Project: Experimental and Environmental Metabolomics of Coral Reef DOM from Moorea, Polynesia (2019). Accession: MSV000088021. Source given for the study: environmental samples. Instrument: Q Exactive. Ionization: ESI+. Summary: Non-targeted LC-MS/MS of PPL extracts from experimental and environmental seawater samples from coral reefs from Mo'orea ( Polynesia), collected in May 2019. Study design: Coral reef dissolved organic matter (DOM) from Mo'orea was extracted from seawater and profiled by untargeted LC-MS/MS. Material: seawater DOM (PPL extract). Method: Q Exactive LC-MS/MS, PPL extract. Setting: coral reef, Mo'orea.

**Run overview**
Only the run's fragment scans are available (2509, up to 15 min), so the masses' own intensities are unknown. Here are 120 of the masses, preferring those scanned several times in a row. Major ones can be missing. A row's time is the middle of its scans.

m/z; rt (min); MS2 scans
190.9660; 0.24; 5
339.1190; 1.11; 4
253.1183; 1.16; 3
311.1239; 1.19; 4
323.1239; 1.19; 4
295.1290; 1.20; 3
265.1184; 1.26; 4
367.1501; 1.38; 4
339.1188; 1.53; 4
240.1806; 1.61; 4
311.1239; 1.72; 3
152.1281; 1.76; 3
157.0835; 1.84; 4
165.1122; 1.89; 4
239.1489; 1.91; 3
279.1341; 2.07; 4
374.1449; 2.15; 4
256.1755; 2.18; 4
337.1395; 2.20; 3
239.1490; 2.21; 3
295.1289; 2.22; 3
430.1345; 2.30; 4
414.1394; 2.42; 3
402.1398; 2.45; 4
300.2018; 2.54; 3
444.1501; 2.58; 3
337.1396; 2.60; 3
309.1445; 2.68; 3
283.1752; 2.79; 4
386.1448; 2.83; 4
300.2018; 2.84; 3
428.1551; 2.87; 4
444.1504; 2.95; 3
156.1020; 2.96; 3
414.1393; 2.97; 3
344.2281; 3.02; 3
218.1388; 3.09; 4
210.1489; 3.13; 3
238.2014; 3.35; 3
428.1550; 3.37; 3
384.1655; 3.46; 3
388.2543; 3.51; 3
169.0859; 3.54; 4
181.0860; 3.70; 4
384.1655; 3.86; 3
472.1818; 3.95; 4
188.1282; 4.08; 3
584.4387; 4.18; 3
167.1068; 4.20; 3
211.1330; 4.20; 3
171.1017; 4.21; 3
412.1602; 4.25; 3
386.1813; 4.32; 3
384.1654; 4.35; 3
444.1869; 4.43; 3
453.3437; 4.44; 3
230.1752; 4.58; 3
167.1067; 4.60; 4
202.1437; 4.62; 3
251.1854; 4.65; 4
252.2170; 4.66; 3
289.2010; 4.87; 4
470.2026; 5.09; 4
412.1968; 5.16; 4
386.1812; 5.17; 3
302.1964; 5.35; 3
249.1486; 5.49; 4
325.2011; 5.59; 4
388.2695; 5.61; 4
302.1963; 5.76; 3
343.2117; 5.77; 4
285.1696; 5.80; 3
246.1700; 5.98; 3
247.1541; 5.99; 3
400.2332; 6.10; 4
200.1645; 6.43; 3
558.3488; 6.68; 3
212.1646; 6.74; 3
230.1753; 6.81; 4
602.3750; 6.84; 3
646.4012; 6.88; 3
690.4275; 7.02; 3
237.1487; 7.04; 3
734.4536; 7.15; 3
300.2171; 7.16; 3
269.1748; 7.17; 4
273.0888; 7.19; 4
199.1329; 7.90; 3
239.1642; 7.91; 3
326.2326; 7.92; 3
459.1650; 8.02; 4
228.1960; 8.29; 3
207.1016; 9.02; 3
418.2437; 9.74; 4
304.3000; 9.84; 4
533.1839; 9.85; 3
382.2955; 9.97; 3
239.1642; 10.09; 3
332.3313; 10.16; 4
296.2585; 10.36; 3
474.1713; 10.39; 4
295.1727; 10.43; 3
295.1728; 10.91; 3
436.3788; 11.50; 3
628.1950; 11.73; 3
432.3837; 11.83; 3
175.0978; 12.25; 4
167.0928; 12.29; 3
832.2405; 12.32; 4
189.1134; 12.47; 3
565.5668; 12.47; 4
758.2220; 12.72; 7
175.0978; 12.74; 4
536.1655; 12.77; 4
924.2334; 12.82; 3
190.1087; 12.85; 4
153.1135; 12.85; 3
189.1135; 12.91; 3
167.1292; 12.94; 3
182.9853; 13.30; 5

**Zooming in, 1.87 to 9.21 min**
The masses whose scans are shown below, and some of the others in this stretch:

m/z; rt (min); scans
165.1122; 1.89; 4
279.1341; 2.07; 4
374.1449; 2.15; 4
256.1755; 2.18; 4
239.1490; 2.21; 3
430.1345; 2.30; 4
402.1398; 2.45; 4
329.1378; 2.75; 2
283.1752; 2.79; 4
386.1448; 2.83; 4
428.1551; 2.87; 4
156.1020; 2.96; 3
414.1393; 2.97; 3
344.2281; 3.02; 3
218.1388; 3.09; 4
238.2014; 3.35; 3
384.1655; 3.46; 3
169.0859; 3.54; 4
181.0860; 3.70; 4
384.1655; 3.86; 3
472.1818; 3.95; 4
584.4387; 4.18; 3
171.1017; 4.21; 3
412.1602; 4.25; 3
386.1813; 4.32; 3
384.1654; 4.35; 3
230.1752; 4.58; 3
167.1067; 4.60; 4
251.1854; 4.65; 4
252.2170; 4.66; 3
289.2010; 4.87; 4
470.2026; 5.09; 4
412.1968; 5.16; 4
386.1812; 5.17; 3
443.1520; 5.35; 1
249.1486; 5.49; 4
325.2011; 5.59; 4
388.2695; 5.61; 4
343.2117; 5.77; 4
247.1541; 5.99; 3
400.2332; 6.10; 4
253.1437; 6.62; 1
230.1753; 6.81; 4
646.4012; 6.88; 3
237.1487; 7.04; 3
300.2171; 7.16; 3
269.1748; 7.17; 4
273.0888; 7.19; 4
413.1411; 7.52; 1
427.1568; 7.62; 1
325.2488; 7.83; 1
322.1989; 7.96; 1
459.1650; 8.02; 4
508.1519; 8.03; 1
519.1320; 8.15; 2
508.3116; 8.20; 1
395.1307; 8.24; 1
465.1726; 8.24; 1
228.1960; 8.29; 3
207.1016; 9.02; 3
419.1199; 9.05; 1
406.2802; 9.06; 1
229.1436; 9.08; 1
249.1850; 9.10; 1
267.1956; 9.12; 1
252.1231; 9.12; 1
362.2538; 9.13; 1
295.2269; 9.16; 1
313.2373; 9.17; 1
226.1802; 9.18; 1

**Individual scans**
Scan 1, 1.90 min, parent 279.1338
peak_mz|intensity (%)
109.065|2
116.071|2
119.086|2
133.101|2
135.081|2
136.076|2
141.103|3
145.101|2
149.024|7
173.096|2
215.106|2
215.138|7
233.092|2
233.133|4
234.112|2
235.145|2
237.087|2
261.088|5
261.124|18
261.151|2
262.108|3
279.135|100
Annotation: Ion formula probably C14H19N2O4+. Estimated probability 0.85.
Peaks: 109.065 C7H9O+; 116.071 C5H10NO2+; 119.086 C9H11+; 133.101 C10H13+; 135.081 C9H11O+; 136.076 C8H10NO+; 141.103 C7H13N2O+; 145.101 C11H13+; 149.024 C8H5O3+; 173.096 C12H13O+; 233.092 C12H13N2O3+; 234.112 C13H16NO3+; 235.145 C13H19N2O2+; 237.087 C11H13N2O4+; 261.124 C14H17N2O3+; 262.108 C14H16NO4+; 279.135 precursor

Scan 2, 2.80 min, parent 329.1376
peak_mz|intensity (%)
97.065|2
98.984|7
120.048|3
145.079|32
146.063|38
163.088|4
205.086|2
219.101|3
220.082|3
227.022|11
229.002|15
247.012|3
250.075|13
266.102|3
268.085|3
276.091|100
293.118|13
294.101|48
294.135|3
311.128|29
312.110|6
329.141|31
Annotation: Mass differences fit H2O to 311.128, H2O + NH3 to 294.101, 2 H2O to 293.118. Tentative formulas, best first: C11H25N2O7S+ 0.82. If right, neutral C11H24N2O7S, [M+H]+. Assuming C11H25N2O7S+: fragment formulas: 294.101 C11H20NO6S+, 293.118 C11H21N2O5S+, 276.091 C11H18NO5S+, 250.075 C9H16NO5S+, 227.022 C6H11O7S+, 146.063 C6H12NOS+, 145.079 C6H13N2S+.

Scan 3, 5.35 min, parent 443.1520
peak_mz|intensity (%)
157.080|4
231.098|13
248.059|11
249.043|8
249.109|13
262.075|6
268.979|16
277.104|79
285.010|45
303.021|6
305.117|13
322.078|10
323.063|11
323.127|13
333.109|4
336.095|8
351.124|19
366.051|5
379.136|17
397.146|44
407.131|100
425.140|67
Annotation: Mass differences fit 2 H2O to 407.131, CH2O2 to 397.146, CH2O2 + H2O to 379.136.

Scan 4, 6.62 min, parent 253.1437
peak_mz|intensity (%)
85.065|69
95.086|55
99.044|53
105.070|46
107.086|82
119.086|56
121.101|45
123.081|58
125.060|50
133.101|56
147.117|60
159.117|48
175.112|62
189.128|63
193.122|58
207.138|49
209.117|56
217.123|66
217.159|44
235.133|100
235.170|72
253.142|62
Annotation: Mass differences fit H2O to 235.133, 2 H2O to 217.123, CH2O2 + H2O to 189.128, C6H10O4 to 107.086. Fragments with one fitting formula: 159.117 C12H15+, 147.117 C11H15+, 133.101 C10H13+, 125.060 C7H9O2+, 123.081 C8H11O+, 121.101 C9H13+, 119.086 C9H11+, 107.086 C8H11+, 105.070 C8H9+, 99.044 C5H7O2+, 95.086 C7H11+, 85.065 C5H9O+.

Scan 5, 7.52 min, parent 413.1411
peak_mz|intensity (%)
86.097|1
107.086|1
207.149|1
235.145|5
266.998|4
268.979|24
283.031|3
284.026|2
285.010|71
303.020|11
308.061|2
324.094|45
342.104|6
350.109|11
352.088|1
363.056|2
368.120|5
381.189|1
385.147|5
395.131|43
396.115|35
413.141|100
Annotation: Mass differences fit NH3 to 396.115, H2O to 395.131.

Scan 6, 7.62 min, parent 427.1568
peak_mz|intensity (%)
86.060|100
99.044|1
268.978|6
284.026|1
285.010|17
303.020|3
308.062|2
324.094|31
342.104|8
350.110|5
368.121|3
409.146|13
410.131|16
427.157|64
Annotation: Mass differences fit NH3 to 410.131, H2O to 409.146. Fragments with one fitting formula: 86.060 C4H8NO+. Tentative formulas, best first: C26H24N2O2P+ 0.74; C19H28ClN4O3S+ 0.09. If right, neutral C26H23N2O2P, [M+H]+.

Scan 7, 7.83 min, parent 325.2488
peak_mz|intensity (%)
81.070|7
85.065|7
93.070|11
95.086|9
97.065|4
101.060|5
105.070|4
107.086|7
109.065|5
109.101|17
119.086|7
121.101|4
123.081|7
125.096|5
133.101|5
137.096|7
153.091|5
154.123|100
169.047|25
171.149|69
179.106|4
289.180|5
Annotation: Ion C18H33N2O3+, likely [M+H]+ of C18H32N2O3; structure open. Estimated probability 0.90.
Peaks: 81.070 C6H9+; 85.065 C5H9O+; 93.070 C7H9+; 95.086 C7H11+; 97.065 C6H9O+; 101.060 C5H9O2+; 105.070 C8H9+; 107.086 C8H11+; 109.065 C7H9O+; 109.101 C8H13+; 119.086 C9H11+; 121.101 C9H13+; 123.081 C8H11O+; 125.096 C8H13O+; 133.101 C10H13+; 137.096 C9H13O+; 153.091 C9H13O2+; 154.123 C9H16NO+; 171.149 C9H19N2O+; 179.106 C11H15O2+

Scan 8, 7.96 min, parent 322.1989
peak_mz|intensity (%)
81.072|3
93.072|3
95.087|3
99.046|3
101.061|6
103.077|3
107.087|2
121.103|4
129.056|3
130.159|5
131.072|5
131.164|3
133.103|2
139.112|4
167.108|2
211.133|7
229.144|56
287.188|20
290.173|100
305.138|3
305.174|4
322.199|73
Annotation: Composition C16H29NNaO4+; not identified further. This ion alone may not settle the call. Estimated probability 0.96.
Peaks: 130.159 C8H20N+; 139.112 C9H15O+; 211.133 C12H19O3+; 229.144 C12H21O4+; 290.173 C15H25NNaO3+; 322.199 precursor

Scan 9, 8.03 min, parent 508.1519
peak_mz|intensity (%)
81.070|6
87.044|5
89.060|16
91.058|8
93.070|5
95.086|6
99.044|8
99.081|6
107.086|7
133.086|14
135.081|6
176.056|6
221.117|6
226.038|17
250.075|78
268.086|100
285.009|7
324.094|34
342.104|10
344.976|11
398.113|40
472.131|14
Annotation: Mass differences fit 2 H2O to 472.131. Fragments with one fitting formula: 135.081 C9H11O+, 133.086 C6H13O3+, 107.086 C8H11+, 99.081 C6H11O+, 99.044 C5H7O2+, 95.086 C7H11+, 93.070 C7H9+, 89.060 C4H9O2+, 87.044 C4H7O2+, 81.070 C6H9+. Possible markers: 89.060 (polyethylene glycol unit).

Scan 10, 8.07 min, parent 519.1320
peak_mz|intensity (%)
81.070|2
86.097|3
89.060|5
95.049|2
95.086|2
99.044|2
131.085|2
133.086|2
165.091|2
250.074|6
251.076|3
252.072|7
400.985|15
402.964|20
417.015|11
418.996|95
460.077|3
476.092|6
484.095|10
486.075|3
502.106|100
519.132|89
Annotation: Mass differences fit NH3 to 502.106. Fragments with one fitting formula: 89.060 C4H9O2+.

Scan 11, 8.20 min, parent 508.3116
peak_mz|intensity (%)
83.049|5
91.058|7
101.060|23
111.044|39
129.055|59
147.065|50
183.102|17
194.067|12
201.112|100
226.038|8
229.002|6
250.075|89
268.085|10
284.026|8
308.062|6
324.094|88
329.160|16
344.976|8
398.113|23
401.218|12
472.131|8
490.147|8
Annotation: Composition C24H46NO10+; not identified further. Estimated probability 0.99.
Peaks: 83.049 C5H7O+; 101.060 C5H9O2+; 111.044 C6H7O2+; 129.055 C6H9O3+; 147.065 C6H11O4+; 183.102 C10H15O3+; 194.067 C6H12NO6+; 201.112 C10H17O4+; 324.094 C11H18NO10+

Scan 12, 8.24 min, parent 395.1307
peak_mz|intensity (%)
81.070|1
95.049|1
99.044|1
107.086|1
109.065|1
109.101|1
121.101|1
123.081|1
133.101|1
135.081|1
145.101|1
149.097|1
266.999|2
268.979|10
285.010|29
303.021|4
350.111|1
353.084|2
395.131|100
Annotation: Reads as siloxane background ion. Estimated probability 0.95.

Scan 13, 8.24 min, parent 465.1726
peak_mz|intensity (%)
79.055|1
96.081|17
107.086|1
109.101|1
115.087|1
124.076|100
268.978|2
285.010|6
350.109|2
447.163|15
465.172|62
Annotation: Mass differences fit H2O to 447.163. Fragments with one fitting formula: 124.076 C7H10NO+, 96.081 C6H10N+. Tentative formulas, best first: C18H29N2O12+ 0.30; C19H33N2O7S2+ 0.09.

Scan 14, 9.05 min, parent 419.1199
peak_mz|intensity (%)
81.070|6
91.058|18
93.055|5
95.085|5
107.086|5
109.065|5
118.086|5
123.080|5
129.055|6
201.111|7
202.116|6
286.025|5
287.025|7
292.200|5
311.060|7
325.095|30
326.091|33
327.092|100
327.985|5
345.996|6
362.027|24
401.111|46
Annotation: Fragments with one fitting formula: 129.055 C6H9O3+, 118.086 C5H12NO2+, 109.065 C7H9O+, 107.086 C8H11+, 93.055 C3H9O3+, 81.070 C6H9+.

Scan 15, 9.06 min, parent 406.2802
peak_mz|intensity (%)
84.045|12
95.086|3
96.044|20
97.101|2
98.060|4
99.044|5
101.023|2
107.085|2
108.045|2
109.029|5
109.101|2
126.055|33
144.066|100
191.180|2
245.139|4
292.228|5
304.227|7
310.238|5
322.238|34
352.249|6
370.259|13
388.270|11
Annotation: Ion C20H40NO7+, likely [M+H]+ of C20H39NO7; structure open. Estimated probability 0.98.
Possible structures for C20H39NO7 [M+H]+ (probability): CCCCCCCCCCCC(O)CC(=O)NC(C=O)C(O)C(O)C(O)CO, p=0.15; CCCCCCCCCCCC(O)CC(=O)NC1C(O)OC(CO)C(O)C1O (in silico), p=0.06; CCCCCCCCCCCCC(O)C(=O)NC(C=O)C(O)C(O)C(O)CO, p=0.04; not listed, p=0.75
Peaks: 84.045 C4H6NO+; 96.044 C5H6NO+; 99.044 C5H7O2+; 109.029 C6H5O2+; 126.055 C6H8NO2+; 144.066 C6H10NO3+; 292.228 C18H30NO2+; 304.227 C19H30NO2+; 310.238 C18H32NO3+; 322.238 C19H32NO3+; 352.249 C20H34NO4+; 370.259 C20H36NO5+; 388.270 C20H38NO6+

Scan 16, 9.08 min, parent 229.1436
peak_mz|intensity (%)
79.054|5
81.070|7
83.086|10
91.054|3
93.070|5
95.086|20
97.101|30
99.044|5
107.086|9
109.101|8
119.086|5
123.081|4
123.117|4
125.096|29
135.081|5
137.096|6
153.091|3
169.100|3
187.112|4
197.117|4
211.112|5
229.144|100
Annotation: Composition C12H21O4+; not identified further. Estimated probability 1.00.
Peaks: 79.054 C6H7+; 81.070 C6H9+; 83.086 C6H11+; 91.054 C7H7+; 93.070 C7H9+; 95.086 C7H11+; 97.101 C7H13+; 99.044 C5H7O2+; 107.086 C8H11+; 109.101 C8H13+; 119.086 C9H11+; 123.081 C8H11O+; 123.117 C9H15+; 125.096 C8H13O+; 135.081 C9H11O+; 137.096 C9H13O+; 153.091 C9H13O2+; 197.117 C11H17O3+; 229.144 precursor

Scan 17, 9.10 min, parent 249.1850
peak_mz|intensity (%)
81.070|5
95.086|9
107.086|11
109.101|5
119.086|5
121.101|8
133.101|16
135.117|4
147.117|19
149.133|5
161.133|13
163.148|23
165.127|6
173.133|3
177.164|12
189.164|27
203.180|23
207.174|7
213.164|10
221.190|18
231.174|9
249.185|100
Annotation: Composition C16H25O2+; not identified further. Estimated probability 1.00.
Peaks: 81.070 C6H9+; 95.086 C7H11+; 107.086 C8H11+; 109.101 C8H13+; 119.086 C9H11+; 121.101 C9H13+; 133.101 C10H13+; 135.117 C10H15+; 147.117 C11H15+; 149.133 C11H17+; 161.133 C12H17+; 163.148 C12H19+; 165.127 C11H17O+; 173.133 C13H17+; 177.164 C13H21+; 189.164 C14H21+; 203.180 C15H23+; 207.174 C14H23O+; 213.164 C16H21+; 221.190 C15H25O+; 231.174 C16H23O+; 249.185 precursor

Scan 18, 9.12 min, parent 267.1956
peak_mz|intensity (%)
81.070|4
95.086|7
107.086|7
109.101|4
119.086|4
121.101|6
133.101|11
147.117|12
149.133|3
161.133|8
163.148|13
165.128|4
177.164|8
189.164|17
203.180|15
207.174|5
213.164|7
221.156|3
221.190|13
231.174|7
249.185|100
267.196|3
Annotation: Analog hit: 12,15-dihydroxy-7-methyl-8-oxabicyclo[11.3.0]hexadeca-2,10-dien-9-one | CC1CCCC=CC2CC(O)CC2C(O)C=CC(=O)O1 | [M+H-H2O]+ | delta +4.0313 | +H4. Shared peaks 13, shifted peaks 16. That gives C16H27O3+. Likely change: four more hydrogens. Treat the relationship as a lead only.
Peaks: 81.070 C6H9+; 95.086 C7H11+; 107.086 C8H11+; 109.101 C8H13+; 119.086 C9H11+; 121.101 C9H13+; 133.101 C10H13+; 147.117 C11H15+; 149.133 C11H17+; 161.133 C12H17+; 163.148 C12H19+; 177.164 C13H21+; 189.164 C14H21+; 203.180 C15H23+; 207.174 C14H23O+; 213.164 C16H21+; 221.190 C15H25O+; 231.174 C16H23O+; 249.185 C16H25O2+; 267.196 precursor

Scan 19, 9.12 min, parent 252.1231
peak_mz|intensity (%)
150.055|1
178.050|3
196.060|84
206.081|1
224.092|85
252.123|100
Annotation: Composition C13H18NO4+; not identified further. Estimated probability 1.00. Likely class: Pyridines and derivatives.
Peaks: 196.060 C9H10NO4+; 224.092 C11H14NO4+; 252.123 precursor

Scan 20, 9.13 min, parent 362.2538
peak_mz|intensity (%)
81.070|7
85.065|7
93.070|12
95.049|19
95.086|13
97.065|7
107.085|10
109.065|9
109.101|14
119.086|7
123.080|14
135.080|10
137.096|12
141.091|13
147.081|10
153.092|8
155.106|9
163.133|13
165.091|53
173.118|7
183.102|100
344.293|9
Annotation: Ion C18H36NO6+, likely [M+NH4]+ of C18H32O6; structure open. Estimated probability 0.96.
Peaks: 81.070 C6H9+; 85.065 C5H9O+; 93.070 C7H9+; 95.049 C6H7O+; 95.086 C7H11+; 97.065 C6H9O+; 107.085 C8H11+; 109.065 C7H9O+; 109.101 C8H13+; 119.086 C9H11+; 123.080 C8H11O+; 135.080 C9H11O+; 137.096 C9H13O+; 141.091 C8H13O2+; 147.081 C10H11O+; 153.092 C9H13O2+; 155.106 C9H15O2+; 163.133 C8H19O3+; 165.091 C10H13O2+; 183.102 C10H15O3+

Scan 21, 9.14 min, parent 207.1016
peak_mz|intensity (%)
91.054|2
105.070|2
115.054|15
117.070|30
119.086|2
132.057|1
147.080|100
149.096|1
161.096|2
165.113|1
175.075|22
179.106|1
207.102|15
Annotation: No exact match. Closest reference: Sinapyl alcohol, COc1cc(C=CCO)cc(OC)c1O ([M+H-H2O]+ 193.0859), shifted by +14.0157 (+CH2). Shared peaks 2, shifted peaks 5. That gives C12H15O3+. Treat the relationship as a lead only.
Peaks: 91.054 C7H7+; 105.070 C8H9+; 115.054 C9H7+; 117.070 C9H9+; 119.086 C9H11+; 147.080 C10H11O+; 175.075 C11H11O2+; 207.102 precursor

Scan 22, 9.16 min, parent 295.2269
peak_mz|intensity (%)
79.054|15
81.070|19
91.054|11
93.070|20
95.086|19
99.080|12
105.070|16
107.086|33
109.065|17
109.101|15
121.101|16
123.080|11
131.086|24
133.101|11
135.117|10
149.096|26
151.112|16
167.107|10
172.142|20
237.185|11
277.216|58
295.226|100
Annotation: Composition C18H31O3+; not identified further. Estimated probability 1.00.
Peaks: 79.054 C6H7+; 81.070 C6H9+; 91.054 C7H7+; 93.070 C7H9+; 95.086 C7H11+; 99.080 C6H11O+; 105.070 C8H9+; 107.086 C8H11+; 109.065 C7H9O+; 109.101 C8H13+; 121.101 C9H13+; 123.080 C8H11O+; 131.086 C10H11+; 133.101 C10H13+; 135.117 C10H15+; 149.096 C10H13O+; 151.112 C10H15O+; 167.107 C10H15O2+; 237.185 C15H25O2+; 277.216 C18H29O2+; 295.226 precursor

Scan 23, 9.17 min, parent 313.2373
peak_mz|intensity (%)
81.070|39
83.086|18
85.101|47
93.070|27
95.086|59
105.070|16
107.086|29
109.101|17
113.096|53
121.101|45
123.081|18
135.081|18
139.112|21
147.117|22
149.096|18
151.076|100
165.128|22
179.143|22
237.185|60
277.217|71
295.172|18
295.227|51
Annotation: Composition C18H33O4+; not identified further. Estimated probability 1.00.
Peaks: 81.070 C6H9+; 83.086 C6H11+; 85.101 C6H13+; 93.070 C7H9+; 95.086 C7H11+; 105.070 C8H9+; 107.086 C8H11+; 109.101 C8H13+; 113.096 C7H13O+; 121.101 C9H13+; 123.081 C8H11O+; 135.081 C9H11O+; 139.112 C9H15O+; 147.117 C11H15+; 149.096 C10H13O+; 151.076 C9H11O2+; 165.128 C11H17O+; 179.143 C12H19O+; 237.185 C15H25O2+; 277.217 C18H29O2+; 295.227 C18H31O3+

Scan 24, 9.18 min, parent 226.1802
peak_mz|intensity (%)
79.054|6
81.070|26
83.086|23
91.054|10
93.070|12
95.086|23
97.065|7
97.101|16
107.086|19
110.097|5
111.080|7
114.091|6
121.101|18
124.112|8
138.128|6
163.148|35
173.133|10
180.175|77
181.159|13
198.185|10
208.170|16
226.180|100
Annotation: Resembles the [M+H-H2O]+ spectrum of Brassylic acid (O=C(O)CCCCCCCCCCCC(=O)O, m/z 227.1642); the precursor differs by +HN -O. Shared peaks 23, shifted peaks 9. That gives C13H24NO2+. Most simply O replaced by NH (such as acid to amide), position undetermined. Treat the relationship as a lead only.
Peaks: 79.054 C6H7+; 81.070 C6H9+; 83.086 C6H11+; 91.054 C7H7+; 93.070 C7H9+; 95.086 C7H11+; 97.065 C6H9O+; 97.101 C7H13+; 107.086 C8H11+; 110.097 C7H12N+; 111.080 C7H11O+; 114.091 C6H12NO+; 121.101 C9H13+; 124.112 C8H14N+; 138.128 C9H16N+; 163.148 C12H19+; 173.133 C13H17+; 180.175 C12H22N+; 181.159 C12H21O+; 208.170 C13H22NO+; 226.180 precursor

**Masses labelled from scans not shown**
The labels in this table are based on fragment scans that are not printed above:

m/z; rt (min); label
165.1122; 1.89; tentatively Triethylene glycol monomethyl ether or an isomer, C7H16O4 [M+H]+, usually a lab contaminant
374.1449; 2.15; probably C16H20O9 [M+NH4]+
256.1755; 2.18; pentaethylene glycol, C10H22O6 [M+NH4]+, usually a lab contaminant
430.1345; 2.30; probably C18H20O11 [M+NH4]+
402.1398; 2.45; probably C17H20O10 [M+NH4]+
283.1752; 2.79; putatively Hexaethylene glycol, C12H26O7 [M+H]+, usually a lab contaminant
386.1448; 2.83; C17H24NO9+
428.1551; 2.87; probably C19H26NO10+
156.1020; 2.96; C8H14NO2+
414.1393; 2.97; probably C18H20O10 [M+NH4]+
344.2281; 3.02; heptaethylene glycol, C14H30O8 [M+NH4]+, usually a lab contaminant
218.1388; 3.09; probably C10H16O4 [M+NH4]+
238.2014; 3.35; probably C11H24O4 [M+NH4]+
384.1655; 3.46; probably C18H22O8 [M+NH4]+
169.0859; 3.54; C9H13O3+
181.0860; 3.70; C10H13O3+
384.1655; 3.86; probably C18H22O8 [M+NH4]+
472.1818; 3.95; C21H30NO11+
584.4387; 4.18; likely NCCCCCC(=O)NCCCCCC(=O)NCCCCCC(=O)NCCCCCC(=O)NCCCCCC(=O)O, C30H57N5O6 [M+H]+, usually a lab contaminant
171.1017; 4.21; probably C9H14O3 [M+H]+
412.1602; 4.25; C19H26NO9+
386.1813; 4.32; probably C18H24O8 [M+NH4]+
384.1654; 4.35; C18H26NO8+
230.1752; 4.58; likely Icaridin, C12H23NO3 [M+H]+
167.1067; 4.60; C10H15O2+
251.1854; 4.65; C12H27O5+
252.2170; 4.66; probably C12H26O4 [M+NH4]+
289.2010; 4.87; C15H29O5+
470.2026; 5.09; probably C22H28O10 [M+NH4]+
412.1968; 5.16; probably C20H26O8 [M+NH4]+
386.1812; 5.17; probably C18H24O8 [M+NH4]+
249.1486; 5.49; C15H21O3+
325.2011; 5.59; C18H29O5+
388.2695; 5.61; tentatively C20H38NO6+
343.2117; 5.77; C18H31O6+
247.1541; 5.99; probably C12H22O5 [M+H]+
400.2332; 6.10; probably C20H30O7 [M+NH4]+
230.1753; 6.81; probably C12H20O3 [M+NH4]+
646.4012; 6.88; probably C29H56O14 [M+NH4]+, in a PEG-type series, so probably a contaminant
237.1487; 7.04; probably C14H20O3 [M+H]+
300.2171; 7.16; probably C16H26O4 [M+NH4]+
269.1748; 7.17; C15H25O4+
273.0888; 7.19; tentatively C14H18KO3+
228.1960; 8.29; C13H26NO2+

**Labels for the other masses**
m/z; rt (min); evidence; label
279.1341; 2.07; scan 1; tentatively C14H19N2O4+
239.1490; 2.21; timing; probably [M+H]+ of the molecule that gives 256.1755 (pentaethylene glycol), usually a lab contaminant
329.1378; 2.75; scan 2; no label
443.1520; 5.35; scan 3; no label
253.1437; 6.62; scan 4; no label
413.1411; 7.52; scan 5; no label
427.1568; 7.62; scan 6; no label
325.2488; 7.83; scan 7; probably C18H32N2O3 [M+H]+
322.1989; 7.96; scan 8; probably C16H29NNaO4+
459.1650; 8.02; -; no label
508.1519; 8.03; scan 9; no label
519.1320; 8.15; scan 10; no label
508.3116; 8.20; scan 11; C24H46NO10+
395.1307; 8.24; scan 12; probably a siloxane background ion
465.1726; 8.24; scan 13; no label
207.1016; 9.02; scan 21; C12H15O3+
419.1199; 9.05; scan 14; no label
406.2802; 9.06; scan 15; probably C20H39NO7 [M+H]+
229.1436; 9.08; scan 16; C12H21O4+
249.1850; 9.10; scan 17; C16H25O2+
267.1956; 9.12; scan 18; C16H27O3+
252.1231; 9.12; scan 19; C13H18NO4+
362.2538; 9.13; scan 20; probably C18H32O6 [M+NH4]+
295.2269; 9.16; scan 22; C18H31O3+
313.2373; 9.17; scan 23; C18H33O4+
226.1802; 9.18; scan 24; C13H24NO2+

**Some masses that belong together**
- At 2.18 min, 2 masses probably come from one molecule, pentaethylene glycol (C10H22O6), usually a lab contaminant: 256.1755 [M+NH4]+ and 239.1490 [M+H]+.